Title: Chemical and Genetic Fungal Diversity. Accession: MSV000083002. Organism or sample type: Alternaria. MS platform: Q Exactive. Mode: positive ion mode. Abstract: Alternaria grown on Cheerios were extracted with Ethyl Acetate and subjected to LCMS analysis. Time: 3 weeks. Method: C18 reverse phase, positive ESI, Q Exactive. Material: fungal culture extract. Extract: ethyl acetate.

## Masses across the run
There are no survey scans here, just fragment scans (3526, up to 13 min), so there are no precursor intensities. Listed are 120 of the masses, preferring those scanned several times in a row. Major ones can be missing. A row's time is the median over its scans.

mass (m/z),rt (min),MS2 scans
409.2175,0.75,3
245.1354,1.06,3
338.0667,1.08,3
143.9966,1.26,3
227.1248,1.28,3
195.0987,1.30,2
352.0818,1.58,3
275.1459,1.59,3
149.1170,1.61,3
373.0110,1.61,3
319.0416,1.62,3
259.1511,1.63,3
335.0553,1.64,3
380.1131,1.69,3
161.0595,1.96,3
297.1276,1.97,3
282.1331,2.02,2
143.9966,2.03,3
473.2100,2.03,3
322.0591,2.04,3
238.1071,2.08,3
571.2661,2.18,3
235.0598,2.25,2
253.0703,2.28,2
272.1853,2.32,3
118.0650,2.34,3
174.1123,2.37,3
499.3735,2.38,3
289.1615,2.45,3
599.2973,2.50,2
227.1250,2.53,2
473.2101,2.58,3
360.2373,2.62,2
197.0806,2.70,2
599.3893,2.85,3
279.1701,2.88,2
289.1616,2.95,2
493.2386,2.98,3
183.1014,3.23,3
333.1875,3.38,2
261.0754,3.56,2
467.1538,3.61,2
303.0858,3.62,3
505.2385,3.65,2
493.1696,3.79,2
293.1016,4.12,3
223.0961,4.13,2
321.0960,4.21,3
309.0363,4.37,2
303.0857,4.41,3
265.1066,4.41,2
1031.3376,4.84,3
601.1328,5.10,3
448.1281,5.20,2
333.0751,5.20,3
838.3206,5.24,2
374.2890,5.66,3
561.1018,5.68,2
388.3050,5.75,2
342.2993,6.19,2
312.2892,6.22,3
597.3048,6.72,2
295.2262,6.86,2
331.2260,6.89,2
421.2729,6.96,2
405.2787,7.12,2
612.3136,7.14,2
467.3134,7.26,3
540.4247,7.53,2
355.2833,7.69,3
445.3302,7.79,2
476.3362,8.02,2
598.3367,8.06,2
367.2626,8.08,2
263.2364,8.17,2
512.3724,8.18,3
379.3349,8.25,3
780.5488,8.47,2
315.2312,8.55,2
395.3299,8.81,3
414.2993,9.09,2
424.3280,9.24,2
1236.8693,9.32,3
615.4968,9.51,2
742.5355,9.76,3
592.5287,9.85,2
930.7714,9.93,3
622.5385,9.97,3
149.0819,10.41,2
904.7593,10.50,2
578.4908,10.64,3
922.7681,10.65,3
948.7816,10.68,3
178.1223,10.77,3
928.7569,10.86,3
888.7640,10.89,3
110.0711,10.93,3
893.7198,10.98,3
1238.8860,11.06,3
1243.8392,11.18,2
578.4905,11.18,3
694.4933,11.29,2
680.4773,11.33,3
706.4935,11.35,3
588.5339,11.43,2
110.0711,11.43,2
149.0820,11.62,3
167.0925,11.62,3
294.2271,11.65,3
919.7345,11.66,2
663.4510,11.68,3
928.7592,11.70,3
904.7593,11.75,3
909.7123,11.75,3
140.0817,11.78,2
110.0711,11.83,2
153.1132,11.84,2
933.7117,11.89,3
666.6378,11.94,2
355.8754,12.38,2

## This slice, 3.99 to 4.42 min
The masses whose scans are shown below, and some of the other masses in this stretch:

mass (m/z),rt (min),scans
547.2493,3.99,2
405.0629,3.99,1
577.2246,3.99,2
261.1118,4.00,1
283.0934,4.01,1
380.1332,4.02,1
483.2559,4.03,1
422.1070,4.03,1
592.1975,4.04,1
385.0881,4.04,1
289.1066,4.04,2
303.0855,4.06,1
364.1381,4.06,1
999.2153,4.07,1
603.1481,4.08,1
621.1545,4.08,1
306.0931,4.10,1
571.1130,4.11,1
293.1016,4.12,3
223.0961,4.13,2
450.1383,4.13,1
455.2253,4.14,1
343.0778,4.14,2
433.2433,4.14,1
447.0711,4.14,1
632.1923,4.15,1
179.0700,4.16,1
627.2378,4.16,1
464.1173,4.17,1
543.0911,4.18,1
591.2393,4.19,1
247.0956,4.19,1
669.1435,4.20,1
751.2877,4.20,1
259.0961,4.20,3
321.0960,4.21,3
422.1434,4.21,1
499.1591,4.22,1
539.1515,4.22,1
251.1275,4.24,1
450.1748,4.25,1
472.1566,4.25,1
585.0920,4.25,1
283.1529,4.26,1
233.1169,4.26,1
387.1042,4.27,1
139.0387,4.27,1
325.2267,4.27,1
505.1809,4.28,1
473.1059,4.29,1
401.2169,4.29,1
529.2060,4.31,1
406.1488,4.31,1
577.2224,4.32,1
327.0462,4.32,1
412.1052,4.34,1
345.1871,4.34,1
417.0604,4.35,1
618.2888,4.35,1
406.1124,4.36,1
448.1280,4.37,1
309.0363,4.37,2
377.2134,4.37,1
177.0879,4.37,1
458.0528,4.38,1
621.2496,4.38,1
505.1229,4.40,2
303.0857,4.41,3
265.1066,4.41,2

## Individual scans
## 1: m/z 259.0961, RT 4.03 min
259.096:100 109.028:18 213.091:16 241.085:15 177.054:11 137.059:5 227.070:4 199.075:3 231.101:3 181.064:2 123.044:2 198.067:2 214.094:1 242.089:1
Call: Ion formula C15H15O4+; adduct and structure open.
Assigned peaks: 259.096 C15H15O4+ (precursor); 241.085 C15H13O3+ loss of H2O; 231.101 C14H15O3+ loss of CO; 227.070 C14H11O3+ loss of CH4O; 213.091 C14H13O2+ loss of CH2O2; 199.075 C13H11O2+ loss of C2H4O2; 198.067 C13H10O2+•; 181.064 C13H9O+ loss of C2H6O3; 177.054 C10H9O3+ loss of C5H6O; 137.059 C8H9O2+; 123.044 C7H7O2+; 109.028 C6H5O2+

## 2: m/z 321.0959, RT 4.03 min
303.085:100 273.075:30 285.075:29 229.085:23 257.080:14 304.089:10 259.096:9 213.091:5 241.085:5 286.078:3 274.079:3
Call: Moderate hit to barceloneic acid A, COc1cc(O)c(Oc2cc(C)cc(O)c2C(=O)O)c(CO)c1; C16H16O7 as [M+H]+. The formula is firmer than the structure.
Assigned peaks: 303.085 C16H15O6+ loss of H2O; 285.075 C16H13O5+ loss of 2 H2O; 273.075 C15H13O5+ loss of CH4O2; 259.096 C15H15O4+ loss of CH2O3; 257.080 C15H13O4+ loss of CH2O2 + H2O; 241.085 C15H13O3+ loss of CH4O4; 229.085 C14H13O3+ loss of C2H4O4; 213.091 C14H13O2+

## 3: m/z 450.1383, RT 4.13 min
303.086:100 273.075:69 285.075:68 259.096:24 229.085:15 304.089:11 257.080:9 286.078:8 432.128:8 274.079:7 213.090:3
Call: Ion formula C21H24NO10+; adduct and structure open.
Assigned peaks: 432.128 C21H22NO9+ loss of H2O; 303.086 C16H15O6+; 285.075 C16H13O5+; 273.075 C15H13O5+; 259.096 C15H15O4+; 257.080 C15H13O4+; 229.085 C14H13O3+

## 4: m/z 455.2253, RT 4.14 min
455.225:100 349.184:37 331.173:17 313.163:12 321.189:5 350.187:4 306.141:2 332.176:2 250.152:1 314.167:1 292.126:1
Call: Tentatively CC(C)CC1NC(=O)C(C)N(C)C(=O)CNC(=O)C(C(O)c2ccccc2)N(C)C1=O or a related isomer (C22H32N4O5, [M+Na]+).
Assigned peaks: 455.225 C22H32N4NaO5+ (precursor); 349.184 C15H26N4NaO4+; 331.173 C15H24N4NaO3+; 321.189 C14H26N4NaO3+; 313.163 C15H22N4NaO2+; 306.141 C13H21N3NaO4+

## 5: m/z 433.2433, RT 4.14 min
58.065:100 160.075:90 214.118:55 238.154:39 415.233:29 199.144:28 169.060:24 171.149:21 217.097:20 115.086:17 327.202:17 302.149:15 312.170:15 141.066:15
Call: Elutes with scan 4, and the two masses fit one molecule, C22H32N4O5, as [M+Na]+ there and [M+H]+ here. Tentatively CC(C)CC1NC(=O)C(C)N(C)C(=O)CNC(=O)C(C(O)c2ccccc2)N(C)C1=O or a related isomer (C22H32N4O5, [M+H]+).
Assigned peaks: 415.233 C22H31N4O4+ loss of H2O; 327.202 C15H27N4O4+; 312.170 C18H22N3O2+; 302.149 C16H20N3O3+; 238.154 C12H20N3O2+; 217.097 C12H13N2O2+; 214.118 C9H16N3O3+; 199.144 C10H19N2O2+; 171.149 C9H19N2O+; 169.060 C7H9N2O3+; 160.075 C10H10NO+; 141.066 C6H9N2O2+; 115.086 C5H11N2O+; 58.065 C3H8N+

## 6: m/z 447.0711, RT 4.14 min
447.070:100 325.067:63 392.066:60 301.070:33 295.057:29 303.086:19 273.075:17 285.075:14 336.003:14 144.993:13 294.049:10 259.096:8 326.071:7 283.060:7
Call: Likely formula C19H20O9S ([M+Na]+, ion C19H20NaO9S+).
Assigned peaks: 447.070 C19H20NaO9S+ (precursor); 325.067 C16H14NaO6+; 303.086 C16H15O6+; 295.057 C15H12NaO5+; 294.049 C15H11NaO5+•; 259.096 C15H15O4+; 144.993 C3H6NaO3S+

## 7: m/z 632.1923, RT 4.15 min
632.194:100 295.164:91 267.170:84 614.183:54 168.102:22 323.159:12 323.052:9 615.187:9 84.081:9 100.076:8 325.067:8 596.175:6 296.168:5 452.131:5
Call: Ion C24H29F3N7O10+; neutral C24H28F3N7O10, RDBE 13; structure open.
Assigned peaks: 632.194 C24H29F3N7O10+ (precursor); 614.183 C24H27F3N7O9+ loss of H2O; 295.164 C15H23N2O4+; 267.170 C14H23N2O3+; 168.102 C9H14NO2+; 100.076 C5H10NO+; 84.081 C5H10N+

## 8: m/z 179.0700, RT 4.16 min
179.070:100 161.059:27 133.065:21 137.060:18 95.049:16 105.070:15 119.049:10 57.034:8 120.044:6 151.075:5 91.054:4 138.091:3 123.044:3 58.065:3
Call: Likely formula C10H10O3 ([M+H]+, ion C10H11O3+).
Possible structures for C10H10O3 [M+H]+ (probability): 3-methyl-3,4-dihydro-1H-isochromene-5,8-dione, CC1CC2=C(CO1)C(=O)C=CC2=O 0.11; other 0.89
Assigned peaks: 179.070 C10H11O3+ (precursor); 161.059 C10H9O2+ loss of H2O; 151.075 C9H11O2+ loss of CO; 137.060 C8H9O2+ loss of C2H2O; 133.065 C9H9O+ loss of CH2O2; 123.044 C7H7O2+ loss of C3H4O; 119.049 C8H7O+ loss of C2H4O2; 105.070 C8H9+ loss of C2H2O3; 95.049 C6H7O+ loss of C4H4O2; 91.054 C7H7+ loss of C3H4O3; 57.034 C3H5O+

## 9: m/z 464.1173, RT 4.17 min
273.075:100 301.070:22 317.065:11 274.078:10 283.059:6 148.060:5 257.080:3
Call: Best ion formula, uncertain: C21H22NO11+.
Assigned peaks: 317.065 C16H13O7+; 301.070 C16H13O6+; 283.059 C16H11O5+; 273.075 C15H13O5+; 148.060 C5H10NO4+

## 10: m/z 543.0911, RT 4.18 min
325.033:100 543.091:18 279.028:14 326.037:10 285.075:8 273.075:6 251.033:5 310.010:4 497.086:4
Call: Formula only (level 4): ion C29H19O11+; adduct uncertain.
Assigned peaks: 543.091 C29H19O11+ (precursor); 325.033 C17H9O7+

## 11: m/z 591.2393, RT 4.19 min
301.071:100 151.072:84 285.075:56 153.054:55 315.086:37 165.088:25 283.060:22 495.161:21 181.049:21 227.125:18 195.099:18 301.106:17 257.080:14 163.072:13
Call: Small ions: 153.054 C8H9O3+.

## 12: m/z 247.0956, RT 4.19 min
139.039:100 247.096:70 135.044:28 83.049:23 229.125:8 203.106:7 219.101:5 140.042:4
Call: Ion formula C14H15O4+; adduct and structure open.
Possible structures (probability): COc1cc(-c2c(C)cccc2O)oc(=O)c1C as [M+H]+ (in silico) 0.07; Infectopyrone, COc1cc(C(C)=CC(C)=CC(=O)O)oc(=O)c1C as [M+H-H2O]+ 0.06; COc1cc(=O)oc(C=CC=CC=CC=O)c1C as [M+H]+ (in silico) 0.03; other 0.84
Assigned peaks: 247.096 C14H15O4+ (precursor); 219.101 C13H15O3+ loss of CO; 203.106 C13H15O2+ loss of CO2; 139.039 C7H7O3+; 135.044 C8H7O2+; 83.049 C5H7O+

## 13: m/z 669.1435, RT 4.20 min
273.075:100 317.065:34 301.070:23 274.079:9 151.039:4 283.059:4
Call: Best ion formula, uncertain: C32H29O16+.
Assigned peaks: 317.065 C16H13O7+; 301.070 C16H13O6+; 273.075 C15H13O5+; 151.039 C8H7O3+

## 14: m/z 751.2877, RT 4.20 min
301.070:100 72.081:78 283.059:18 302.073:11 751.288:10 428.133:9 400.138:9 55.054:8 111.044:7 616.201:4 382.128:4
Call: Small ions: 111.044 C6H7O2+, 72.081 C4H10N+, 55.054 C4H7+.

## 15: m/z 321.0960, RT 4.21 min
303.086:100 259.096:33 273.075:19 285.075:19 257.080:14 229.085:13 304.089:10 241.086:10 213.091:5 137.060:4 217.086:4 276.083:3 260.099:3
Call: Tentatively barceloneic acid A, COc1cc(O)c(Oc2cc(C)cc(O)c2C(=O)O)c(CO)c1 or a related isomer (C16H16O7, [M+H]+). Likely class: Benzene and substituted derivatives.
Assigned peaks: 303.086 C16H15O6+ loss of H2O; 285.075 C16H13O5+ loss of 2 H2O; 273.075 C15H13O5+ loss of CH4O2; 259.096 C15H15O4+ loss of CH2O3; 257.080 C15H13O4+ loss of CH2O2 + H2O; 241.086 C15H13O3+ loss of CH4O4; 229.085 C14H13O3+ loss of C2H4O4; 217.086 C13H13O3+; 213.091 C14H13O2+; 137.060 C8H9O2+

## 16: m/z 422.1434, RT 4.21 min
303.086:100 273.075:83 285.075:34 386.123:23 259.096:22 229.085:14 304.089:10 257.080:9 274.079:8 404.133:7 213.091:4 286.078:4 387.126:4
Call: Likely formula C20H23NO9 ([M+H]+, ion C20H24NO9+). Likely class: Benzene and substituted derivatives.
Possible structures for C20H23NO9 [M+H]+ (probability): COc1cc(O)c(Oc2cc(C)cc(O)c2C(=O)NC(C(=O)O)C(C)O)c(CO)c1 (in silico) 0.12; other 0.88
Assigned peaks: 404.133 C20H22NO8+ loss of H2O; 386.123 C20H20NO7+ loss of 2 H2O; 303.086 C16H15O6+; 285.075 C16H13O5+; 273.075 C15H13O5+; 259.096 C15H15O4+; 257.080 C15H13O4+; 229.085 C14H13O3+

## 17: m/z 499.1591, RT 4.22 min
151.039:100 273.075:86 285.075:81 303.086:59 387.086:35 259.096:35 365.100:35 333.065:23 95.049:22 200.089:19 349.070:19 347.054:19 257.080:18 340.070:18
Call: Likely formula C26H26O10 ([M+H]+, ion C26H27O10+).
Assigned peaks: 387.086 C23H15O6+; 365.100 C21H17O6+; 349.070 C20H13O6+; 303.086 C16H15O6+; 285.075 C16H13O5+; 273.075 C15H13O5+; 259.096 C15H15O4+; 257.080 C15H13O4+; 151.039 C8H7O3+; 95.049 C6H7O+

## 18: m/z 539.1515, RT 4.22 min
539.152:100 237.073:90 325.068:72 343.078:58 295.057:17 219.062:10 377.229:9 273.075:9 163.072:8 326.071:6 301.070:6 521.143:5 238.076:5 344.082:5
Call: Best ion formula, uncertain: C26H28NaO11+.
Assigned peaks: 539.152 C26H28NaO11+ (precursor); 521.143 C26H26NaO10+ loss of H2O; 343.078 C16H16NaO7+; 325.068 C16H14NaO6+; 301.070 C16H13O6+; 295.057 C15H12NaO5+; 273.075 C15H13O5+; 237.073 C10H14NaO5+; 219.062 C10H12NaO4+; 163.072 C8H12NaO2+

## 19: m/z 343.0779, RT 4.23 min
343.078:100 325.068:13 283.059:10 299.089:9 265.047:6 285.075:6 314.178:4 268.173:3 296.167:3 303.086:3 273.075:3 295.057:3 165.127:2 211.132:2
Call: Elutes with scan 2, and together they fit one molecule, C16H16O7, as [M+H]+ there and [M+Na]+ here. So this ion is probably C16H16NaO7+.
Assigned peaks: 343.078 C16H16NaO7+ (precursor); 325.068 C16H14NaO6+ loss of H2O; 303.086 C16H15O6+ loss of HNaO; 299.089 C15H16NaO5+ loss of CO2; 295.057 C15H12NaO5+ loss of CH4O2; 285.075 C16H13O5+; 283.059 C16H11O5+; 273.075 C15H13O5+ loss of CH3NaO2; 265.047 C14H10NaO4+ loss of C2H6O3

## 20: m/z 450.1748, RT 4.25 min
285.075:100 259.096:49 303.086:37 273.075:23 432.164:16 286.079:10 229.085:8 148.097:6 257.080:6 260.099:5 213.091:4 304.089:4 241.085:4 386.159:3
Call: Likely formula C22H27NO9 ([M+H]+, ion C22H28NO9+).
Assigned peaks: 432.164 C22H26NO8+ loss of H2O; 303.086 C16H15O6+; 285.075 C16H13O5+; 273.075 C15H13O5+; 259.096 C15H15O4+; 257.080 C15H13O4+; 229.085 C14H13O3+; 213.091 C14H13O2+; 148.097 C6H14NO3+

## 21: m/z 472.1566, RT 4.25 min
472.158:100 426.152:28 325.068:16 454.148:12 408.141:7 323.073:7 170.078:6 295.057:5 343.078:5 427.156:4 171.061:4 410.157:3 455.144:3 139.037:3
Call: Elutes with scan 20, and the two masses fit one molecule, C22H27NO9, as [M+H]+ there and [M+Na]+ here. So this ion is probably C22H27NNaO9+.
Assigned peaks: 472.158 C22H27NNaO9+ (precursor); 454.148 C22H25NNaO8+ loss of H2O; 426.152 C21H25NNaO7+ loss of CH2O2; 410.157 C21H25NNaO6+ loss of CH2O3; 408.141 C21H23NNaO6+ loss of CH2O2 + H2O; 343.078 C16H16NaO7+; 325.068 C16H14NaO6+; 323.073 C13H16NaO8+; 295.057 C15H12NaO5+; 170.078 C6H13NNaO3+; 139.037 C5H8NaO3+

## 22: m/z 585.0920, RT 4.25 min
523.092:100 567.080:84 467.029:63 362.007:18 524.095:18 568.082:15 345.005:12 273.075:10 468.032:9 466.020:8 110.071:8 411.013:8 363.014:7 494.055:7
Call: Formula C20H15F3N8O10 ([M+H]+), rings plus double bonds: 16. No structure assigned.
Assigned peaks: 567.080 C20H14F3N8O9+ loss of H2O; 523.092 C19H14F3N8O7+ loss of CH2O3; 494.055 C19H11F3N5O8+ loss of CH5N3O2; 466.020 C12H7F3N7O10+; 110.071 C5H8N3+

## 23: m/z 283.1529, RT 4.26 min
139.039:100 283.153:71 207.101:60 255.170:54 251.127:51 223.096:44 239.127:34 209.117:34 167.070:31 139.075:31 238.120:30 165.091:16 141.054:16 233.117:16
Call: Likely formula C15H22O5 ([M+H]+, ion C15H23O5+).
Assigned peaks: 283.153 C15H23O5+ (precursor); 251.127 C14H19O4+ loss of CH4O; 239.127 C13H19O4+ loss of C2H4O; 238.120 C13H18O4+•; 233.117 C14H17O3+; 223.096 C12H15O4+ loss of C3H8O; 209.117 C12H17O3+ loss of C3H6O2; 207.101 C12H15O3+ loss of C3H8O2; 167.070 C9H11O3+; 165.091 C10H13O2+; 141.054 C7H9O3+; 139.075 C8H11O2+; 139.039 C7H7O3+

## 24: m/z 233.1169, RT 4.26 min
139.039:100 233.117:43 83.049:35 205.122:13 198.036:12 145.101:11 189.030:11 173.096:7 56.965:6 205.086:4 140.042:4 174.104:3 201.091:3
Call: Ion formula C14H17O3+; adduct and structure open.
Assigned peaks: 233.117 C14H17O3+ (precursor); 205.122 C13H17O2+ loss of CO; 205.086 C12H13O3+ loss of C2H4; 173.096 C12H13O+ loss of C2H4O2; 145.101 C11H13+ loss of C3H4O3; 139.039 C7H7O3+ loss of C7H10; 83.049 C5H7O+

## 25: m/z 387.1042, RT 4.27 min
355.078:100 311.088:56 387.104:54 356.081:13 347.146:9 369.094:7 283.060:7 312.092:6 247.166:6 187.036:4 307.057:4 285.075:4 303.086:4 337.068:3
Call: Likely formula C18H20O8 ([M+Na]+, ion C18H20NaO8+).
Assigned peaks: 387.104 C18H20NaO8+ (precursor); 369.094 C18H18NaO7+ loss of H2O; 355.078 C17H16NaO7+ loss of CH4O; 311.088 C16H16NaO5+ loss of C2H4O3; 285.075 C16H13O5+; 283.060 C16H11O5+; 187.036 C9H8NaO3+

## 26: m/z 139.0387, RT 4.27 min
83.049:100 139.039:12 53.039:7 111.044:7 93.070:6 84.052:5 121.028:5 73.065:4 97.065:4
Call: Ion formula C7H7O3+; adduct and structure open. Possibly formed in the source.
Assigned peaks: 139.039 C7H7O3+ (precursor); 121.028 C7H5O2+ loss of H2O; 111.044 C6H7O2+ loss of CO; 83.049 C5H7O+ loss of C2O2; 53.039 C4H5+ loss of C3H2O3

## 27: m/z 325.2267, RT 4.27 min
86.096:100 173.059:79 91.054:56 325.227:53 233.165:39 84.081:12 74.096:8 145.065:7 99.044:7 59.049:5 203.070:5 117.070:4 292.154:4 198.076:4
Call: Likely Denatonium, CC[N+](CC)(CC(=O)Nc1c(C)cccc1C)Cc1ccccc1 (C21H29N2O, [M]+).
Possible structures for C21H29N2O [M]+ (probability): Denatonium, CC[N+](CC)(CC(=O)Nc1c(C)cccc1C)Cc1ccccc1 0.85; other 0.15
Assigned peaks: 325.227 C21H29N2O+ (precursor); 233.165 C14H21N2O+ loss of C7H8; 145.065 C10H9O+; 117.070 C9H9+; 91.054 C7H7+ benzyl/tropylium; 86.096 C5H12N+; 84.081 C5H10N+; 74.096 C4H12N+; 59.049 C3H7O+

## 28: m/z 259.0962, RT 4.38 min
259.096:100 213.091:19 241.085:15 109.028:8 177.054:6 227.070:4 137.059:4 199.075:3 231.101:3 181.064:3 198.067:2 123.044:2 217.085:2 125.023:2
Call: Ion formula C15H15O4+; adduct and structure open.
Assigned peaks: 259.096 C15H15O4+ (precursor); 241.085 C15H13O3+ loss of H2O; 231.101 C14H15O3+ loss of CO; 227.070 C14H11O3+ loss of CH4O; 217.085 C13H13O3+ loss of C2H2O; 213.091 C14H13O2+ loss of CH2O2; 199.075 C13H11O2+ loss of C2H4O2; 198.067 C13H10O2+•; 181.064 C13H9O+ loss of C2H6O3; 177.054 C10H9O3+ loss of C5H6O; 137.059 C8H9O2+; 125.023 C6H5O3+; 123.044 C7H7O2+; 109.028 C6H5O2+

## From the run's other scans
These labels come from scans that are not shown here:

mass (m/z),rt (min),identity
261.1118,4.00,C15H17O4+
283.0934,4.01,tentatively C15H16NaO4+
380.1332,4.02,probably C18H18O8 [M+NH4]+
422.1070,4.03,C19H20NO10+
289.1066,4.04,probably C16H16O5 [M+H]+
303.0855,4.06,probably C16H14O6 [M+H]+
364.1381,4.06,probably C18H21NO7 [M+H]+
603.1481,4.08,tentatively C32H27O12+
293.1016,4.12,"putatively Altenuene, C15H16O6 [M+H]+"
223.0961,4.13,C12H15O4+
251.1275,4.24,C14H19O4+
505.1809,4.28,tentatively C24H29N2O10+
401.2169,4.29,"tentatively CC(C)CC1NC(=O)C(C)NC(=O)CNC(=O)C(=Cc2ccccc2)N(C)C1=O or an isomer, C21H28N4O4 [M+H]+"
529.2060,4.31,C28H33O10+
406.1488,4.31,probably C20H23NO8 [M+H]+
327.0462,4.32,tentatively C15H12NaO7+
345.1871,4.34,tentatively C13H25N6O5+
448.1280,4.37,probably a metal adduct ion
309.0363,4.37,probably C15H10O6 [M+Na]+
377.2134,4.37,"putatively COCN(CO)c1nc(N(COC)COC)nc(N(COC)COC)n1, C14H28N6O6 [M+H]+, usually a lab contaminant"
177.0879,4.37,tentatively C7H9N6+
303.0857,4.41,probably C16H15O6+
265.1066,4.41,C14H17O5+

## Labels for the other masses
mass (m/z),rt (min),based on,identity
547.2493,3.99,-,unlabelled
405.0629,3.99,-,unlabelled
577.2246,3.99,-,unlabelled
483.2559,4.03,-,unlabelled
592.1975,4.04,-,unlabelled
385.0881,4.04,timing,probably [M+Na]+ of the molecule that gives 380.1332 (C18H18O8)
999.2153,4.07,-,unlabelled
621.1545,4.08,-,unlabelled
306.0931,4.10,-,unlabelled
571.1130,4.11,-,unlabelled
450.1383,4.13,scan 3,C21H24NO10+
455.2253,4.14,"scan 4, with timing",probably [M+Na]+ of the molecule that gives 433.2433 (C22H32N4O5)
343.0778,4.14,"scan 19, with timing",probably [M+Na]+ of the molecule that gives 321.0960 (tentatively barceloneic acid A or an isomer)
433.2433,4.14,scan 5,"tentatively CC(C)CC1NC(=O)C(C)N(C)C(=O)CNC(=O)C(C(O)c2ccccc2)N(C)C1=O or an isomer, C22H32N4O5 [M+H]+"
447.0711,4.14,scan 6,probably C19H20O9S [M+Na]+
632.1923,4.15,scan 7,C24H29F3N7O10+
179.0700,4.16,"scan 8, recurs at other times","probably C10H10O3 [M+H]+ (perhaps background, or a peak's tail)"
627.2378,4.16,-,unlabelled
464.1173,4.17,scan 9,tentatively C21H22NO11+
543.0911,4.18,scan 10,C29H19O11+
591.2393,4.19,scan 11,unlabelled
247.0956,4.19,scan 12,C14H15O4+
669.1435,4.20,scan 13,tentatively C32H29O16+
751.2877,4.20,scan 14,unlabelled
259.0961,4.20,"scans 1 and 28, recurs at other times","C15H15O4+ (perhaps background, or a peak's tail)"
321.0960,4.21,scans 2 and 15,"tentatively barceloneic acid A or an isomer, C16H16O7 [M+H]+"
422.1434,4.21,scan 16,probably C20H23NO9 [M+H]+
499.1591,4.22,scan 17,probably C26H26O10 [M+H]+
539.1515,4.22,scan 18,tentatively C26H28NaO11+
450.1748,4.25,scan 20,probably C22H27NO9 [M+H]+
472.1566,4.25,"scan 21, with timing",probably [M+Na]+ of the molecule that gives 450.1748 (C22H27NO9)
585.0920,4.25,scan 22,probably C20H15F3N8O10 [M+H]+
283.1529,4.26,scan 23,probably C15H22O5 [M+H]+
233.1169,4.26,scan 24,C14H17O3+
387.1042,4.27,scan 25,probably C18H20O8 [M+Na]+
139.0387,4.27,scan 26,C7H7O3+
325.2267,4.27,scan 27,"likely Denatonium, C21H29N2O [M]+, usually a lab contaminant"
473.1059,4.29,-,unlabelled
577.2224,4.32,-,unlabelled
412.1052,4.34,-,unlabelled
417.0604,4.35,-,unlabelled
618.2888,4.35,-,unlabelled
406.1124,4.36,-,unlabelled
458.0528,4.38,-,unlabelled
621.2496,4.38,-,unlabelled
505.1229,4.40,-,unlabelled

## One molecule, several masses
- At 4.02 min, 2 masses probably come from one molecule, C18H18O8: 380.1332 [M+NH4]+ and 385.0881 [M+Na]+.
- At 4.14 min, 2 masses probably come from one molecule, tentatively CC(C)CC1NC(=O)C(C)N(C)C(=O)CNC(=O)C(C(O)c2ccccc2)N(C)C1=O or an isomer (C22H32N4O5): 433.2433 [M+H]+ and 455.2253 [M+Na]+.
- At 4.21 min, 2 masses probably come from one molecule, tentatively barceloneic acid A or an isomer (C16H16O7): 321.0960 [M+H]+ and 343.0778 [M+Na]+.
- At 4.25 min, 2 masses probably come from one molecule, C22H27NO9: 450.1748 [M+H]+ and 472.1566 [M+Na]+.